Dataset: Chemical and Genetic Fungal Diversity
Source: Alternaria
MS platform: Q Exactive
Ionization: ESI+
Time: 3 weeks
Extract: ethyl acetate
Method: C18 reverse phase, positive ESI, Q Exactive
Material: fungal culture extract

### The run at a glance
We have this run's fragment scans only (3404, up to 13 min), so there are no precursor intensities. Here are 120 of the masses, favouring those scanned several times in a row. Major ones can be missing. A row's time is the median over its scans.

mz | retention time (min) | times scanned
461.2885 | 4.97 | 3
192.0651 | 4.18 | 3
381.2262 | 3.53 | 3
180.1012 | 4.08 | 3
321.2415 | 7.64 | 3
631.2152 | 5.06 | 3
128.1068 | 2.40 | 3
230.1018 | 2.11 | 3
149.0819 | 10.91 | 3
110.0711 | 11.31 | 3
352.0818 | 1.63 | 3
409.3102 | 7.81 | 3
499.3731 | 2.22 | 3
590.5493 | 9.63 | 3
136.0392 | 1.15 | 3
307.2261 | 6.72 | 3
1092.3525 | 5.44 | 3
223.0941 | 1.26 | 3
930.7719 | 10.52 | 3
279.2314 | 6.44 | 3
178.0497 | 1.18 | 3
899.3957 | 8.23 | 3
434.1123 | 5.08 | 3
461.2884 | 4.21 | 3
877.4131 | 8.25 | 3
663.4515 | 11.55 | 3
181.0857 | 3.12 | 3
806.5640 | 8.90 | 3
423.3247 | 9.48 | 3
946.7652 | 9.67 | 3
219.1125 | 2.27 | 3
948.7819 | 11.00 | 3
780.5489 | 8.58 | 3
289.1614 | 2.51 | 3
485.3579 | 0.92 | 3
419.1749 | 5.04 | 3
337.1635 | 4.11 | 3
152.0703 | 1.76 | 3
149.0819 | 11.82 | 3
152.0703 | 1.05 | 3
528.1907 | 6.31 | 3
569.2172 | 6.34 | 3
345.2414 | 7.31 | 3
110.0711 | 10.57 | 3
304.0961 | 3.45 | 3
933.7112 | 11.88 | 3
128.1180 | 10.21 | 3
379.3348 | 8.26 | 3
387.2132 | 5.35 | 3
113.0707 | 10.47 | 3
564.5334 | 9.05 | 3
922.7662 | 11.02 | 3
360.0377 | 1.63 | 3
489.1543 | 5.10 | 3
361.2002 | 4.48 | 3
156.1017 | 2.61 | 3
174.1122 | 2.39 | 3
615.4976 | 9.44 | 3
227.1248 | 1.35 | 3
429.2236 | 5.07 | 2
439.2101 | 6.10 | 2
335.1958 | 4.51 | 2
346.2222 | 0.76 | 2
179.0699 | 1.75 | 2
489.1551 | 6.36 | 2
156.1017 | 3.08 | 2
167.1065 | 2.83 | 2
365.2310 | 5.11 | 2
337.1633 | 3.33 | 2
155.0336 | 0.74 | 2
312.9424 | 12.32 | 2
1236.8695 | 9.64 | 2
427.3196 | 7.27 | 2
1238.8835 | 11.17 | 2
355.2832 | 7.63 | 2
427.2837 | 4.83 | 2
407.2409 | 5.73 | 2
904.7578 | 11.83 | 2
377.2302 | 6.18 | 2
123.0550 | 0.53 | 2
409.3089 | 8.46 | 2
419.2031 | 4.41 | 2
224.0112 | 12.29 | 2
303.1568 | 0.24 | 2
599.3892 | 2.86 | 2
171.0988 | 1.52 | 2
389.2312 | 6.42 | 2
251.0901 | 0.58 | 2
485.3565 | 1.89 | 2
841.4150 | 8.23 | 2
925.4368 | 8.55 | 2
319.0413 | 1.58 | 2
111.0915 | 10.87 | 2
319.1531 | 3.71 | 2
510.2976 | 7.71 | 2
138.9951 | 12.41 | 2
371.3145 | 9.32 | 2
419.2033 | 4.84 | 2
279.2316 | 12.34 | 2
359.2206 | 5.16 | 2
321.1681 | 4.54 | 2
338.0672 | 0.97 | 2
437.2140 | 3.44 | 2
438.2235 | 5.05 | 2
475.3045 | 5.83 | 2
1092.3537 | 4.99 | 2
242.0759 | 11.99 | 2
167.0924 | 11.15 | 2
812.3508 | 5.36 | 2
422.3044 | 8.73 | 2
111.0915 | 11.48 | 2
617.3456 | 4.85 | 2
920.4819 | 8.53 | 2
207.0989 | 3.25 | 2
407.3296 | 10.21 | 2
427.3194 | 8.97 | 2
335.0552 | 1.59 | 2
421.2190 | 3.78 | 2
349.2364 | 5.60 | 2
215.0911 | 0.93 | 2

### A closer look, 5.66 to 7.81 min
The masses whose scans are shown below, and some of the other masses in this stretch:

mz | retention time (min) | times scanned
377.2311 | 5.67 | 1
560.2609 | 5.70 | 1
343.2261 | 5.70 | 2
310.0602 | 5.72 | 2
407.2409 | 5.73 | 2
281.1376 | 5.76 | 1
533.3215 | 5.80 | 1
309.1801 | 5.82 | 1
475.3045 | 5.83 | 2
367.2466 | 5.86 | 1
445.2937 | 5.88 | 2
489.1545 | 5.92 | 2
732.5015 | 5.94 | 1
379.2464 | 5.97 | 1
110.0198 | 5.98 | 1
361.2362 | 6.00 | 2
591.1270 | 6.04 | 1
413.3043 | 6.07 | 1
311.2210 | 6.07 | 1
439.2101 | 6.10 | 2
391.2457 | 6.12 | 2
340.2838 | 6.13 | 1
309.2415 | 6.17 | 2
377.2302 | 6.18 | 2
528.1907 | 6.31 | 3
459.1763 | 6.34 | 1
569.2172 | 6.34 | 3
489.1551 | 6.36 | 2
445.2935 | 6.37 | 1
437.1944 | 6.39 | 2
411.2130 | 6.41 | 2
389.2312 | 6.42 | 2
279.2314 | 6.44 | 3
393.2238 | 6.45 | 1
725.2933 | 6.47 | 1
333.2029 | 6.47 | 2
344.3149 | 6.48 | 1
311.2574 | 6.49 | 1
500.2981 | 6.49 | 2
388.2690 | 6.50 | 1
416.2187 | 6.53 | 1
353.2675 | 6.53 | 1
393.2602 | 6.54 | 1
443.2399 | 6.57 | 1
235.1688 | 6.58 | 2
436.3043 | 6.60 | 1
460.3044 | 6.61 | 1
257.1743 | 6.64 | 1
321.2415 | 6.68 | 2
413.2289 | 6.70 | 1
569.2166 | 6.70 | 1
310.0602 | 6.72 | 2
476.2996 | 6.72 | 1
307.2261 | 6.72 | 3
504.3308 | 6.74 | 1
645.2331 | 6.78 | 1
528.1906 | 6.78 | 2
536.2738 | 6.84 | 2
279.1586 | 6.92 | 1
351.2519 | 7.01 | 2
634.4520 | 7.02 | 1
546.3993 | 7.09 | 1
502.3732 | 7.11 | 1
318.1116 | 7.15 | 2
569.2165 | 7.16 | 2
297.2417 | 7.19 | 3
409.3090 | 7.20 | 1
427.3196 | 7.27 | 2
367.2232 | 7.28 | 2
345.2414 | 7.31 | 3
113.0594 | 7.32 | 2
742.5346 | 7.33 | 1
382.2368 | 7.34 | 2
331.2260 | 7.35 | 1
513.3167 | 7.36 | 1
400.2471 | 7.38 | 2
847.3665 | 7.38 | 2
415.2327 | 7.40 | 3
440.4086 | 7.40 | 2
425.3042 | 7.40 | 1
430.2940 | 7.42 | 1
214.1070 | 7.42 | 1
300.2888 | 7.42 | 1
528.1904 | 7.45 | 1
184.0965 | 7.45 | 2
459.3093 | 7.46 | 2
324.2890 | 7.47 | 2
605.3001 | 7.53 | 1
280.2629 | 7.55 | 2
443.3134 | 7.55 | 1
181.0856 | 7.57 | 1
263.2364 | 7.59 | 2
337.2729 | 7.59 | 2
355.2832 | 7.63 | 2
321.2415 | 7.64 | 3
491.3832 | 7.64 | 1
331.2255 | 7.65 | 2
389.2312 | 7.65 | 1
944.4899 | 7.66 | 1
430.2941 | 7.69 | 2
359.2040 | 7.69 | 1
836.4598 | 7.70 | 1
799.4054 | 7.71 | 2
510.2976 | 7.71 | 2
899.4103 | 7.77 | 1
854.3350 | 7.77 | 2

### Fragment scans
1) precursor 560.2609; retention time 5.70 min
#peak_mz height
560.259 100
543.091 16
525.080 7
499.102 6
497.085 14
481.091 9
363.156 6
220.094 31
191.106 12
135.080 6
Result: Fragments with one fitting formula: 135.080 C9H11O+.

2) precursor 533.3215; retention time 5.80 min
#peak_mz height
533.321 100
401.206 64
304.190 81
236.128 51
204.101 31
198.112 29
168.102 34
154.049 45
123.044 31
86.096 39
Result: Tentative composition C29H45N2O7+. This ion alone may not settle the call. (p = 0.73).
Peak assignments:
- 533.321: C29H45N2O7+ (precursor)
- 401.206: C22H29N2O5+
- 304.190: C18H26NO3+
- 236.128: C13H18NO3+
- 204.101: C12H14NO2+
- 198.112: C10H16NO3+
- 168.102: C9H14NO2+
- 154.049: C7H8NO3+
- 123.044: C7H7O2+
- 86.096: C5H12N+

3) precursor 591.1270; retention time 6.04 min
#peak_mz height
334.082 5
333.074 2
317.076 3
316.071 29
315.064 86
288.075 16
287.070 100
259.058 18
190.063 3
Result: C34H23O10+; most likely C34H22O10 as [M+H]+. No structure assigned. (p = 0.73).
Peak assignments:
- 315.064: C20H11O4+
- 287.070: C19H11O3+

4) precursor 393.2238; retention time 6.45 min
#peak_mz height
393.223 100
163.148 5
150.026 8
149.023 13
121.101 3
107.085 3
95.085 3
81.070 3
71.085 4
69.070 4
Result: Tentative composition C20H34NaO6+. (p = 0.67).
Peak assignments:
- 393.223: C20H34NaO6+ (precursor)
- 163.148: C12H19+
- 149.023: C8H5O3+
- 121.101: C9H13+
- 107.085: C8H11+
- 95.085: C7H11+
- 81.070: C6H9+
- 71.085: C5H11+
- 69.070: C5H9+

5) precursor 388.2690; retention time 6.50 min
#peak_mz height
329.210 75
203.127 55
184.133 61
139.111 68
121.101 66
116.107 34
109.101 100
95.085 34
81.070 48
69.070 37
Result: Composition C20H38NO6+; not identified further. (p = 0.98).
Peak assignments:
- 203.127: C10H19O4+
- 184.133: C10H18NO2+
- 139.111: C9H15O+
- 121.101: C9H13+
- 109.101: C8H13+
- 95.085: C7H11+
- 81.070: C6H9+
- 69.070: C5H9+

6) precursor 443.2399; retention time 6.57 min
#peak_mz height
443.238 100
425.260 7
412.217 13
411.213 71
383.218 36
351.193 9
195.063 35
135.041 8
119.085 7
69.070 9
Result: C24H36NaO6+; most likely C24H36O6 as [M+Na]+. No structure assigned. (p = 1.00).
Peak assignments:
- 443.238: C24H36NaO6+ (precursor)
- 411.213: C23H32NaO5+ loss of CH4O
- 383.218: C22H32NaO4+ loss of C2H4O2
- 351.193: C21H28NaO3+ loss of C3H8O3
- 195.063: C8H12NaO4+
- 135.041: C6H8NaO2+
- 119.085: C9H11+
- 69.070: C5H9+

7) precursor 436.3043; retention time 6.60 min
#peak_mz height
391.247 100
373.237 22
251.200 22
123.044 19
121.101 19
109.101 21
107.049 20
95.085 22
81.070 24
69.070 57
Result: Tentative composition C25H42NO5+. (p = 0.81).
Peak assignments:
- 391.247: C23H35O5+ loss of C2H7N
- 373.237: C23H33O4+
- 251.200: C16H27O2+
- 123.044: C7H7O2+
- 121.101: C9H13+
- 109.101: C8H13+
- 107.049: C7H7O+
- 95.085: C7H11+
- 81.070: C6H9+
- 69.070: C5H9+

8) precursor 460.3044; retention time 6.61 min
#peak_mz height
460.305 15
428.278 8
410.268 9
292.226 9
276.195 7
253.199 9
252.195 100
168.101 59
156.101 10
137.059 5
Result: Composition C27H42NO5+; not identified further. (p = 0.94).
Peak assignments:
- 460.305: C27H42NO5+ (precursor)
- 428.278: C26H38NO4+ loss of CH4O
- 410.268: C26H36NO3+
- 292.226: C18H30NO2+
- 276.195: C17H26NO2+
- 252.195: C15H26NO2+
- 168.101: C9H14NO2+
- 156.101: C8H14NO2+
- 137.059: C8H9O2+

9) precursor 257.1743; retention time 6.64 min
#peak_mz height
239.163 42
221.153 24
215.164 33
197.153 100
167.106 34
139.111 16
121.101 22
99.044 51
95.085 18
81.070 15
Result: Composition C14H25O4+; not identified further. (p = 0.99).
Peak assignments:
- 239.163: C14H23O3+ loss of H2O
- 221.153: C14H21O2+ loss of 2 H2O
- 215.164: C12H23O3+ loss of C2H2O
- 197.153: C12H21O2+ loss of C2H4O2
- 167.106: C10H15O2+ loss of C4H10O2
- 139.111: C9H15O+
- 121.101: C9H13+
- 99.044: C5H7O2+
- 95.085: C7H11+
- 81.070: C6H9+

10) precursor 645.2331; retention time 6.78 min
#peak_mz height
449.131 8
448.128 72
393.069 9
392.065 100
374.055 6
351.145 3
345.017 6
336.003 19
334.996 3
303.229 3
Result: Ranked ion formulas (unconfirmed): C27H42N4O10PS+ 0.10.

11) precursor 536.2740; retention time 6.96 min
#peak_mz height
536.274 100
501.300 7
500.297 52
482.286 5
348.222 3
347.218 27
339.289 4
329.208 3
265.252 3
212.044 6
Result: C27H44ClNNaO6+; most likely C27H44ClNO6 as [M+Na]+. No structure assigned. (p = 0.97).
Peak assignments:
- 536.274: C27H44ClNNaO6+ (precursor)
- 500.297: C27H43NNaO6+ loss of HCl
- 347.218: C19H32NaO4+
- 339.289: C21H39O3+
- 329.208: C19H30NaO3+
- 265.252: C18H33O+
- 212.044: C8H12ClNNaO2+

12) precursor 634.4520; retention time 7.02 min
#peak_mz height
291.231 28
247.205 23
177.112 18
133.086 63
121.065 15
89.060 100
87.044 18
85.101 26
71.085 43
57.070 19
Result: Composition C33H64NO10+; not identified further. (p = 1.00).
Peak assignments:
- 291.231: C19H31O2+
- 247.205: C17H27O+
- 177.112: C8H17O4+
- 133.086: C6H13O3+
- 121.065: C8H9O+
- 89.060: C4H9O2+
- 87.044: C4H7O2+
- 85.101: C6H13+
- 71.085: C5H11+
- 57.070: C4H9+

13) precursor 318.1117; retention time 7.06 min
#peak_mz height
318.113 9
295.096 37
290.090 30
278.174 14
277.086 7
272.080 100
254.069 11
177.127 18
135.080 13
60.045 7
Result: Fragments with one fitting formula: 135.080 C9H11O+, 60.045 C2H6NO+.

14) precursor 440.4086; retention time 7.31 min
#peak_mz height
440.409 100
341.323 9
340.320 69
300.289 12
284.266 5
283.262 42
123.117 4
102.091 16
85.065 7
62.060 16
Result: C27H54NO3+; most likely C27H53NO3 as [M+H]+. No structure assigned. (p = 0.98). Class: Fatty Acyls.
Peak assignments:
- 440.409: C27H54NO3+ (precursor)
- 340.320: C21H42NO2+
- 300.289: C18H38NO2+
- 283.262: C18H35O2+
- 123.117: C9H15+
- 102.091: C5H12NO+
- 85.065: C5H9O+
- 62.060: C2H8NO+
Structure candidates for C27H53NO3 [M+H]+, most likely first:
- CCCCCCCCCCCCCCCC(=O)OCCN1C(C)(C)CC(O)CC1(C)C (in silico): 0.20
- something else: 0.80

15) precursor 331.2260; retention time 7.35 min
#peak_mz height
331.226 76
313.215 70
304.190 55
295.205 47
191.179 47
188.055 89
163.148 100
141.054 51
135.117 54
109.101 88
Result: Composition C21H31O3+; not identified further. (p = 0.97).
Peak assignments:
- 331.226: C21H31O3+ (precursor)
- 313.215: C21H29O2+ loss of H2O
- 295.205: C21H27O+ loss of 2 H2O
- 191.179: C14H23+
- 163.148: C12H19+
- 141.054: C7H9O3+
- 135.117: C10H15+
- 109.101: C8H13+

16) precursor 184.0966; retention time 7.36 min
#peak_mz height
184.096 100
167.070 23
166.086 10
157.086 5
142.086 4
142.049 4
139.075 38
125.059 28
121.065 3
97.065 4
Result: C9H14NO3+; most likely C9H13NO3 as [M+H]+. No structure assigned. (p = 0.93).
Peak assignments:
- 184.096: C9H14NO3+ (precursor)
- 167.070: C9H11O3+ loss of NH3
- 166.086: C9H12NO2+ loss of H2O
- 157.086: C8H13O3+ loss of HCN
- 142.086: C7H12NO2+ loss of C2H2O
- 142.049: C6H8NO3+ loss of C3H6
- 139.075: C8H11O2+ loss of CH3NO
- 125.059: C7H9O2+ loss of C2H5NO
- 121.065: C8H9O+ loss of CH5NO2
- 97.065: C6H9O+ loss of C3H5NO2
Structure candidates for C9H13NO3 [M+H]+, most likely first:
- 3-Aipta, CC(=O)C1=C(O)C(C(C)C)NC1=O: 0.15
- something else: 0.85

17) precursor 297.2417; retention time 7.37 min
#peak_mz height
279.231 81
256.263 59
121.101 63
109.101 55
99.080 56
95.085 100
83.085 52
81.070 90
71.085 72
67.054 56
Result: Composition C18H33O3+; not identified further. (p = 1.00).
Peak assignments:
- 279.231: C18H31O2+ loss of H2O
- 121.101: C9H13+
- 109.101: C8H13+
- 99.080: C6H11O+
- 95.085: C7H11+
- 83.085: C6H11+
- 81.070: C6H9+
- 71.085: C5H11+
- 67.054: C5H7+

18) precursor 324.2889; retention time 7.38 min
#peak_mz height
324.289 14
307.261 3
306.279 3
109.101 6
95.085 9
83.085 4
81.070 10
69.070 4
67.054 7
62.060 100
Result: [M+H]+ of NAE 18:2, C20H37NO2. (p = 0.98).
Peak assignments:
- 324.289: C20H38NO2+ (precursor)
- 109.101: C8H13+
- 95.085: C7H11+
- 81.070: C6H9+
- 67.054: C5H7+
- 62.060: C2H8NO+

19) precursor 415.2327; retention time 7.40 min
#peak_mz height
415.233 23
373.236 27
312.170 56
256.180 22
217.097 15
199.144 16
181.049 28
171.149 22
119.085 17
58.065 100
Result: Formula C22H30N4O4, ion [M+H]+. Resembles Tentoxin (CC(C)CC1NC(=O)C(C)N(C)C(=O)CNC(=O)C(=Cc2ccccc2)N(C)C1=O) but not peak for peak; possibly an isomer. (Carboxylic acids and derivatives).
Peak assignments:
- 415.233: C22H31N4O4+ (precursor)
- 312.170: C18H22N3O2+
- 256.180: C16H22N3+
- 217.097: C12H13N2O2+
- 199.144: C10H19N2O2+
- 171.149: C9H19N2O+
- 58.065: C3H8N+

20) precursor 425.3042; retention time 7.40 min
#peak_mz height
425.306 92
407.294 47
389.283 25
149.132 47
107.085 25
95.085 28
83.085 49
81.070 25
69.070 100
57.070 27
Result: Composition C28H41O3+; not identified further. (p = 1.00). Class: Steroids and steroid derivatives.
Peak assignments:
- 425.306: C28H41O3+ (precursor)
- 407.294: C28H39O2+ loss of H2O
- 389.283: C28H37O+ loss of 2 H2O
- 149.132: C11H17+
- 107.085: C8H11+
- 95.085: C7H11+
- 83.085: C6H11+
- 81.070: C6H9+
- 69.070: C5H9+
- 57.070: C4H9+

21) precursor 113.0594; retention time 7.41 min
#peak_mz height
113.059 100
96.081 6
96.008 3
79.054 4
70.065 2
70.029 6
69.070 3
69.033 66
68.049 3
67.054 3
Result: Composition C6H9O2+; not identified further. (p = 1.00).
Peak assignments:
- 113.059: C6H9O2+ (precursor)
- 69.070: C5H9+ loss of CO2
- 69.033: C4H5O+ loss of C2H4O
Structure candidates for C6H10O3 [M+H-H2O]+, most likely first:
- (Hydroxyethyl)methacrylate, C=C(C)C(=O)OCCO: 0.39
- something else: 0.61

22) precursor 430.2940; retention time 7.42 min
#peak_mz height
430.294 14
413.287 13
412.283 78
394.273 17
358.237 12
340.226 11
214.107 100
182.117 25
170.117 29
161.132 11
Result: Level 2: C26H39NO4 | [M+H]+ | CCC(C)c1c(O)c(C(=O)C2C3C(C)CC(C)CC3C=CC2C2(C)OC2C)c(O)n1C.
Peak assignments:
- 430.294: C26H40NO4+ (precursor)
- 412.283: C26H38NO3+ loss of H2O
- 394.273: C26H36NO2+ loss of 2 H2O
- 358.237: C22H32NO3+ from *C1C=CC2CC(C)CC(C)C2C1C(=O)c1c(O)c(C(C)CC)n(C)c1O
- 340.226: C22H30NO2+ loss of C4H10O2
- 214.107: C10H16NO4+
- 182.117: C10H16NO2+
- 170.117: C9H16NO2+ from *c1c(O)c(C(C)CC)n(C)c1O
- 161.132: C12H17+

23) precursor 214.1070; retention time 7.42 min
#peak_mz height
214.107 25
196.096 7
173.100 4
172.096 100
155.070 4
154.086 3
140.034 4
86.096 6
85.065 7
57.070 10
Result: Composition C10H16NO4+; not identified further. (p = 1.00).
Peak assignments:
- 214.107: C10H16NO4+ (precursor)
- 196.096: C10H14NO3+ loss of H2O
- 172.096: C8H14NO3+ loss of C2H2O
- 140.034: C6H6NO3+ loss of C4H10O
- 86.096: C5H12N+
- 85.065: C5H9O+
- 57.070: C4H9+

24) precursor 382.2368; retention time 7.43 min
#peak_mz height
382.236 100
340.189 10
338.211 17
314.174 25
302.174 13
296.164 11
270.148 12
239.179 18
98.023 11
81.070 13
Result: Composition C24H32NO3+; not identified further. (p = 1.00).
Peak assignments:
- 382.236: C24H32NO3+ (precursor)
- 340.189: C21H26NO3+ loss of C3H6
- 338.211: C22H28NO2+ loss of C2H4O
- 314.174: C19H24NO3+ loss of C5H8
- 302.174: C18H24NO3+ loss of C6H8
- 296.164: C19H22NO2+ loss of C5H10O
- 270.148: C17H20NO2+
- 239.179: C18H23+
- 98.023: C4H4NO2+
- 81.070: C6H9+

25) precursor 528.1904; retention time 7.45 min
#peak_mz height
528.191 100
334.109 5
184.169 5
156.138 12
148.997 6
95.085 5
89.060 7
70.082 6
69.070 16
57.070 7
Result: Ranked ion formulas (unconfirmed): C20H34NO15+ 0.80. If C20H34NO15+: assigned ions: 184.169 C11H22NO+, 156.138 C9H18NO+, 95.085 C7H11+, 89.060 C4H9O2+, 69.070 C5H9+, 57.070 C4H9+.

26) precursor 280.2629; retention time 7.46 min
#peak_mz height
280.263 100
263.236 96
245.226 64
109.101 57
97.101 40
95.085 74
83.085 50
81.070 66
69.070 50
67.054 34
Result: Composition C18H34NO+; not identified further. (p = 1.00). Class: Fatty Acyls.
Peak assignments:
- 280.263: C18H34NO+ (precursor)
- 263.236: C18H31O+ loss of NH3
- 245.226: C18H29+ loss of H2O + NH3
- 109.101: C8H13+
- 97.101: C7H13+
- 95.085: C7H11+
- 83.085: C6H11+
- 81.070: C6H9+
- 69.070: C5H9+
- 67.054: C5H7+

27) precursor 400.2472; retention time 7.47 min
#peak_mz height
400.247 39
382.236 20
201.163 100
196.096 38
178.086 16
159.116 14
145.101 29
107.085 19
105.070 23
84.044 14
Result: Formula C24H33NO4, ion [M+H]+. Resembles Altersetin (CC=CC=CC1C=CC2CC(C)CCC2C1(C)C(O)=C1C(=O)C(C(C)O)N=C1O) but not peak for peak; possibly an isomer. Ambiguous: CC=CC=CC1C=CC2CC(C)CCC2C1(C)C(=O)c1c(O)[nH]c(C(C)O)c1O fits too. Belongs to Organoheterocyclic compounds / Pyrrolines.
Peak assignments:
- 400.247: C24H34NO4+ (precursor)
- 382.236: C24H32NO3+ loss of H2O
- 201.163: C15H21+
- 196.096: C10H14NO3+
- 178.086: C10H12NO2+
- 159.116: C12H15+
- 145.101: C11H13+
- 107.085: C8H11+
- 105.070: C8H9+
- 84.044: C4H6NO+

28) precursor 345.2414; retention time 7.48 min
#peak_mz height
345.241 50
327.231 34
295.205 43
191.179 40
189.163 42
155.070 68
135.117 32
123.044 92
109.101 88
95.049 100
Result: Composition C22H33O3+; not identified further. (p = 1.00). Class: Prenol lipids.
Peak assignments:
- 345.241: C22H33O3+ (precursor)
- 327.231: C22H31O2+ loss of H2O
- 295.205: C21H27O+
- 191.179: C14H23+
- 189.163: C14H21+
- 155.070: C8H11O3+
- 135.117: C10H15+
- 123.044: C7H7O2+
- 109.101: C8H13+
- 95.049: C6H7O+

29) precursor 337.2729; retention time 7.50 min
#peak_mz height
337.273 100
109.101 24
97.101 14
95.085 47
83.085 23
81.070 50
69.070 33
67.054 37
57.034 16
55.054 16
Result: Composition C21H37O3+; not identified further. (p = 1.00).
Peak assignments:
- 337.273: C21H37O3+ (precursor)
- 109.101: C8H13+
- 97.101: C7H13+
- 95.085: C7H11+
- 83.085: C6H11+
- 81.070: C6H9+
- 69.070: C5H9+
- 67.054: C5H7+
- 57.034: C3H5O+
- 55.054: C4H7+

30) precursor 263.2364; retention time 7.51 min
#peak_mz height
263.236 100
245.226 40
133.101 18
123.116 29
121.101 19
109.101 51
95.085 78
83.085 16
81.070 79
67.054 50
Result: Composition C18H31O+; not identified further. (p = 1.00). Class: Fatty Acyls.
Peak assignments:
- 263.236: C18H31O+ (precursor)
- 245.226: C18H29+ loss of H2O
- 133.101: C10H13+
- 123.116: C9H15+
- 121.101: C9H13+
- 109.101: C8H13+
- 95.085: C7H11+
- 83.085: C6H11+
- 81.070: C6H9+
- 67.054: C5H7+

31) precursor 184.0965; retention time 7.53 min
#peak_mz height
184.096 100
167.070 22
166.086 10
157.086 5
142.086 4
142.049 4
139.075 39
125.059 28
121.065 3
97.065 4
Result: C9H14NO3+; most likely C9H13NO3 as [M+H]+. No structure assigned. (p = 0.93).
Peak assignments:
- 184.096: C9H14NO3+ (precursor)
- 167.070: C9H11O3+ loss of NH3
- 166.086: C9H12NO2+ loss of H2O
- 157.086: C8H13O3+ loss of HCN
- 142.086: C7H12NO2+ loss of C2H2O
- 142.049: C6H8NO3+ loss of C3H6
- 139.075: C8H11O2+ loss of CH3NO
- 125.059: C7H9O2+ loss of C2H5NO
- 121.065: C8H9O+ loss of CH5NO2
- 97.065: C6H9O+ loss of C3H5NO2
Structure candidates for C9H13NO3 [M+H]+, most likely first:
- 3-Aipta, CC(=O)C1=C(O)C(C(C)C)NC1=O: 0.15
- something else: 0.85

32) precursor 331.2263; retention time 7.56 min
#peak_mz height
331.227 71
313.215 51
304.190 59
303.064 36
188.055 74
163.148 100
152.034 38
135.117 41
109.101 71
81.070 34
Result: Composition C21H31O3+; not identified further. (p = 0.97).
Peak assignments:
- 331.227: C21H31O3+ (precursor)
- 313.215: C21H29O2+ loss of H2O
- 163.148: C12H19+
- 135.117: C10H15+
- 109.101: C8H13+
- 81.070: C6H9+

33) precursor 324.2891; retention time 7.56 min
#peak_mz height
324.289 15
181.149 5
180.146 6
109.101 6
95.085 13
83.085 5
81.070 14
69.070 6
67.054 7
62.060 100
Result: [M+H]+ of NAE 18:2, C20H37NO2. (p = 0.96).
Peak assignments:
- 324.289: C20H38NO2+ (precursor)
- 109.101: C8H13+
- 95.085: C7H11+
- 83.085: C6H11+
- 81.070: C6H9+
- 69.070: C5H9+
- 67.054: C5H7+
- 62.060: C2H8NO+

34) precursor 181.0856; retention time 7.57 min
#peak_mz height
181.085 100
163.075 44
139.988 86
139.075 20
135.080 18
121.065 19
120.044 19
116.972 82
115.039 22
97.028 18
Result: Composition C10H13O3+; not identified further.

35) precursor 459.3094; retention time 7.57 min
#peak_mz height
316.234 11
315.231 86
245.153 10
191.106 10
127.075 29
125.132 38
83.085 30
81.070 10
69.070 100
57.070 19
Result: Composition C28H43O5+; not identified further. (p = 0.98). Class: Prenol lipids.
Peak assignments:
- 315.231: C21H31O2+
- 245.153: C16H21O2+
- 191.106: C12H15O2+
- 127.075: C7H11O2+
- 125.132: C9H17+
- 83.085: C6H11+
- 81.070: C6H9+
- 69.070: C5H9+
- 57.070: C4H9+

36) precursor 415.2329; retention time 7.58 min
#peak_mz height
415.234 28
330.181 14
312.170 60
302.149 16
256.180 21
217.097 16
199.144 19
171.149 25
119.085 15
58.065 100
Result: C22H30N4O4, [M+H]+: Tentoxin or an isomer (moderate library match). CC(C)CC1NC(=O)C(C)N(C)C(=O)CNC(=O)C(=Cc2ccccc2)N(C)C1=O. Compound class: Carboxylic acids and derivatives.
Peak assignments:
- 415.234: C22H31N4O4+ (precursor)
- 330.181: C18H24N3O3+ loss of C4H7NO
- 312.170: C18H22N3O2+
- 302.149: C16H20N3O3+
- 256.180: C16H22N3+
- 217.097: C12H13N2O2+
- 199.144: C10H19N2O2+
- 171.149: C9H19N2O+
- 58.065: C3H8N+

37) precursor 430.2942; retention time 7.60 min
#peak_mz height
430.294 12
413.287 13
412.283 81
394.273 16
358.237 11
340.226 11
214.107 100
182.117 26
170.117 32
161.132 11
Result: [M+H]+ of C26H39NO4; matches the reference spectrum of CCC(C)c1c(O)c(C(=O)C2C3C(C)CC(C)CC3C=CC2C2(C)OC2C)c(O)n1C. Isomers are not excluded.
Peak assignments:
- 430.294: C26H40NO4+ (precursor)
- 412.283: C26H38NO3+ loss of H2O
- 394.273: C26H36NO2+ loss of 2 H2O
- 358.237: C22H32NO3+ from *C1C=CC2CC(C)CC(C)C2C1C(=O)c1c(O)c(C(C)CC)n(C)c1O
- 340.226: C22H30NO2+ loss of C4H10O2
- 214.107: C10H16NO4+
- 182.117: C10H16NO2+
- 170.117: C9H16NO2+ from *c1c(O)c(C(C)CC)n(C)c1O
- 161.132: C12H17+

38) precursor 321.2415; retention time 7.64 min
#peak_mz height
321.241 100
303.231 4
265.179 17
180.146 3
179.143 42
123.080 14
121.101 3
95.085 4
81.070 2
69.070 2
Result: Composition C20H33O3+; not identified further. (p = 1.00).
Peak assignments:
- 321.241: C20H33O3+ (precursor)
- 303.231: C20H31O2+ loss of H2O
- 265.179: C16H25O3+ loss of C4H8
- 179.143: C12H19O+
- 123.080: C8H11O+
- 121.101: C9H13+
- 95.085: C7H11+
- 81.070: C6H9+
- 69.070: C5H9+

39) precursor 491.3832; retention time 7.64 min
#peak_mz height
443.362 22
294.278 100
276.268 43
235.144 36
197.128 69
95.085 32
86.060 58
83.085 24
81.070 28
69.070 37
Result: Composition C29H51N2O4+; not identified further. (p = 0.95).
Peak assignments:
- 443.362: C28H47N2O2+ loss of CH4O2
- 294.278: C19H36NO+
- 276.268: C19H34N+
- 235.144: C13H19N2O2+
- 197.128: C10H17N2O2+
- 95.085: C7H11+
- 86.060: C4H8NO+
- 83.085: C6H11+
- 81.070: C6H9+
- 69.070: C5H9+

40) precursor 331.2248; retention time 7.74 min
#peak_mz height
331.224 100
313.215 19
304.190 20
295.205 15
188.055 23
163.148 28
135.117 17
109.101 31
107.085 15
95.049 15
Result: Composition C21H31O3+; not identified further. (p = 0.97).
Peak assignments:
- 331.224: C21H31O3+ (precursor)
- 313.215: C21H29O2+ loss of H2O
- 295.205: C21H27O+ loss of 2 H2O
- 163.148: C12H19+
- 135.117: C10H15+
- 109.101: C8H13+
- 107.085: C8H11+
- 95.049: C6H7O+

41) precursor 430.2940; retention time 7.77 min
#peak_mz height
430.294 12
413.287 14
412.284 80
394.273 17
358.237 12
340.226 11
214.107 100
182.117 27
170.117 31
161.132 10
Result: Level 2: C26H39NO4 | [M+H]+ | CCC(C)c1c(O)c(C(=O)C2C3C(C)CC(C)CC3C=CC2C2(C)OC2C)c(O)n1C.
Peak assignments:
- 430.294: C26H40NO4+ (precursor)
- 412.284: C26H38NO3+ loss of H2O
- 394.273: C26H36NO2+ loss of 2 H2O
- 358.237: C22H32NO3+ from *C1C=CC2CC(C)CC(C)C2C1C(=O)c1c(O)c(C(C)CC)n(C)c1O
- 340.226: C22H30NO2+ loss of C4H10O2
- 214.107: C10H16NO4+
- 182.117: C10H16NO2+
- 170.117: C9H16NO2+ from *c1c(O)c(C(C)CC)n(C)c1O
- 161.132: C12H17+

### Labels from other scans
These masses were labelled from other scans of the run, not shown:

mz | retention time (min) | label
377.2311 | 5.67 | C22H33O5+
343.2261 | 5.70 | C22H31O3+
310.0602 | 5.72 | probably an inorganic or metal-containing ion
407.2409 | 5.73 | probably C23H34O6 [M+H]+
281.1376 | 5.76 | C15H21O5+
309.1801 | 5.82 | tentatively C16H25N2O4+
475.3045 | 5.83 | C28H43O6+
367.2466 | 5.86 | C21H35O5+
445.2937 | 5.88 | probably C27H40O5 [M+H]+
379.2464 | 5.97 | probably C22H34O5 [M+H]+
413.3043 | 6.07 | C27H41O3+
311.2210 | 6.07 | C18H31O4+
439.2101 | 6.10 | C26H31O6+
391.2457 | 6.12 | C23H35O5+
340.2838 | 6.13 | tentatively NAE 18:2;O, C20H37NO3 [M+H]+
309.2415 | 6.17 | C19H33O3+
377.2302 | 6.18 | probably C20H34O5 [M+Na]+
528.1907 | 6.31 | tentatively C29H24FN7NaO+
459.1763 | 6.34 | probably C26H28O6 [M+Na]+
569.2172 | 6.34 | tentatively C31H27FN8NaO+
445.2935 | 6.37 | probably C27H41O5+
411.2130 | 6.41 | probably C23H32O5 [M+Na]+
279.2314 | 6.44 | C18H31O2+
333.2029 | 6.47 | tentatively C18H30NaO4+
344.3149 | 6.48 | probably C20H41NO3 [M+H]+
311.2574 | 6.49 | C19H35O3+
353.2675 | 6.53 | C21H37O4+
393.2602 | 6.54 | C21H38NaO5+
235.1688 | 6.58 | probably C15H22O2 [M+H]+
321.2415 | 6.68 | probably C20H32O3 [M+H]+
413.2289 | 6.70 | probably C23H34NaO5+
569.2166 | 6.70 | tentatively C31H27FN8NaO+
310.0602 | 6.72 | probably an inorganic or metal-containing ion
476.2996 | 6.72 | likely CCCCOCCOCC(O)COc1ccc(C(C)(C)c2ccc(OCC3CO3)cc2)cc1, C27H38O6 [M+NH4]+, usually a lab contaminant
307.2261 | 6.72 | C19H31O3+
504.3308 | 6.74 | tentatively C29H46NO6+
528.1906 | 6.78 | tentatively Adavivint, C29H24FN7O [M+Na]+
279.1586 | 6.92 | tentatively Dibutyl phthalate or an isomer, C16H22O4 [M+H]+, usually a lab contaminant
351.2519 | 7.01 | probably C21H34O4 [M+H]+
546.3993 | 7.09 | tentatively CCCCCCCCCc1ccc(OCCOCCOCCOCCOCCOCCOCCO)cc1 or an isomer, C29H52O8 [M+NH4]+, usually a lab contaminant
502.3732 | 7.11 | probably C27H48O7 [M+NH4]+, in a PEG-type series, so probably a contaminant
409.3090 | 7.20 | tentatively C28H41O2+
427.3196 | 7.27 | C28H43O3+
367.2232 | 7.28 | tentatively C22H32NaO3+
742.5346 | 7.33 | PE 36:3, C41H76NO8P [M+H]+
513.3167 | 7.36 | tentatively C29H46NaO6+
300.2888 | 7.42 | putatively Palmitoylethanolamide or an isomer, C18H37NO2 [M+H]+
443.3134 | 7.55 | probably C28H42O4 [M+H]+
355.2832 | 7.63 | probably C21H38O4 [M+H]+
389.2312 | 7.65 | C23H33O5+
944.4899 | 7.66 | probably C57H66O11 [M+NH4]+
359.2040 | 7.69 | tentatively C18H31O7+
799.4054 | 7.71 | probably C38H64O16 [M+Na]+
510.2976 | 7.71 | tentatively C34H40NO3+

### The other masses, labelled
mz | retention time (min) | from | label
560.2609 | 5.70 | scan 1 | unlabelled
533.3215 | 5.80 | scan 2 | tentatively C29H45N2O7+
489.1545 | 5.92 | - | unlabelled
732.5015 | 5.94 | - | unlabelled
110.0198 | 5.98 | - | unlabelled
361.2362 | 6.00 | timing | probably [M+H-H2O]+ of the molecule that gives 379.2464 (C22H34O5)
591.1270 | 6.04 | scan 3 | probably C34H22O10 [M+H]+
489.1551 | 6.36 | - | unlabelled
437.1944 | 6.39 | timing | probably [M+H]+ of the molecule that gives 459.1763 (C26H28O6)
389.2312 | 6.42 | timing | probably [M+H]+ of the molecule that gives 411.2130 (C23H32O5)
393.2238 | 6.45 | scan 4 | tentatively C20H34NaO6+
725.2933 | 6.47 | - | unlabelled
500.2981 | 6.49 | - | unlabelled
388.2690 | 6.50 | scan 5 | C20H38NO6+
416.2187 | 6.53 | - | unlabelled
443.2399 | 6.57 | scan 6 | probably C24H36O6 [M+Na]+
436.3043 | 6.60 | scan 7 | tentatively C25H42NO5+
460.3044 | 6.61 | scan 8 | C27H42NO5+
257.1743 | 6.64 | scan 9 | C14H25O4+
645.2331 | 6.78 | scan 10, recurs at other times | unlabelled (perhaps background, or a peak's tail)
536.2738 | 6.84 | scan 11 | probably C27H44ClNO6 [M+Na]+
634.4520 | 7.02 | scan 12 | C33H64NO10+, in a PEG-type series, so probably a contaminant
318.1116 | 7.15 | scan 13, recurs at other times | unlabelled (perhaps background, or a peak's tail)
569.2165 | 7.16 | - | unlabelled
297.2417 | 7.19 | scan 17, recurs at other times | C18H33O3+ (perhaps background, or a peak's tail)
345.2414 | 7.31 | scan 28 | C22H33O3+
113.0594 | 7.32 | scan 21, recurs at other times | C6H9O2+ (perhaps background, or a peak's tail)
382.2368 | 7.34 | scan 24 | C24H32NO3+
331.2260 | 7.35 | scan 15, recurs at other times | C21H31O3+ (perhaps background, or a peak's tail)
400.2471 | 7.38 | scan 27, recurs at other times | tentatively Altersetin or an isomer, C24H33NO4 [M+H]+ (perhaps background, or a peak's tail)
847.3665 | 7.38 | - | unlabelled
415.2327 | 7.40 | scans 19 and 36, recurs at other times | tentatively Tentoxin or an isomer, C22H30N4O4 [M+H]+ (perhaps background, or a peak's tail)
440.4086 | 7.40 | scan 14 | probably C27H53NO3 [M+H]+
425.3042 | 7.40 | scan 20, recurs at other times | C28H41O3+ (perhaps background, or a peak's tail)
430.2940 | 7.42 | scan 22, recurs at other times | putatively CCC(C)c1c(O)c(C(=O)C2C3C(C)CC(C)CC3C=CC2C2(C)OC2C)c(O)n1C, C26H39NO4 [M+H]+ (perhaps background, or a peak's tail)
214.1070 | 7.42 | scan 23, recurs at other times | C10H16NO4+ (perhaps background, or a peak's tail)
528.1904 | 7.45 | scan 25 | unlabelled
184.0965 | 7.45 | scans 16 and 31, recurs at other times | probably C9H13NO3 [M+H]+ (perhaps background, or a peak's tail)
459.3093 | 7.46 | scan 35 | C28H43O5+
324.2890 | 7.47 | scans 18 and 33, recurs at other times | NAE 18:2, C20H37NO2 [M+H]+ (perhaps background, or a peak's tail)
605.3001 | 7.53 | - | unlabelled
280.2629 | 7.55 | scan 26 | C18H34NO+
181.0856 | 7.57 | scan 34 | probably C10H13O3+
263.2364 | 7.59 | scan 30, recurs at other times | C18H31O+ (perhaps background, or a peak's tail)
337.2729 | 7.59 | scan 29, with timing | probably [M+H-H2O]+ of the molecule that gives 355.2832 (C21H38O4)
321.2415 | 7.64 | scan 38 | C20H33O3+
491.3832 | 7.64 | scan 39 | C29H51N2O4+
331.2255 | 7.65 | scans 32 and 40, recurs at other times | C21H31O3+ (perhaps background, or a peak's tail)
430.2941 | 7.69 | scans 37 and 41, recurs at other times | putatively CCC(C)c1c(O)c(C(=O)C2C3C(C)CC(C)CC3C=CC2C2(C)OC2C)c(O)n1C, C26H39NO4 [M+H]+ (perhaps background, or a peak's tail)
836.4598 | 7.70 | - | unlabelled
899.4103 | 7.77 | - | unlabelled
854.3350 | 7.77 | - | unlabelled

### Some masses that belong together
- At 5.97 min, 2 masses probably come from one molecule, C22H34O5: 379.2464 [M+H]+ and 361.2362 [M+H-H2O]+.
- At 6.34 min, 2 masses probably come from one molecule, C26H28O6: 459.1763 [M+Na]+ and 437.1944 [M+H]+.
- At 6.41 min, 2 masses probably come from one molecule, C23H32O5: 411.2130 [M+Na]+ and 389.2312 [M+H]+.
- At 7.63 min, 2 masses probably come from one molecule, C21H38O4: 355.2832 [M+H]+ and 337.2729 [M+H-H2O]+.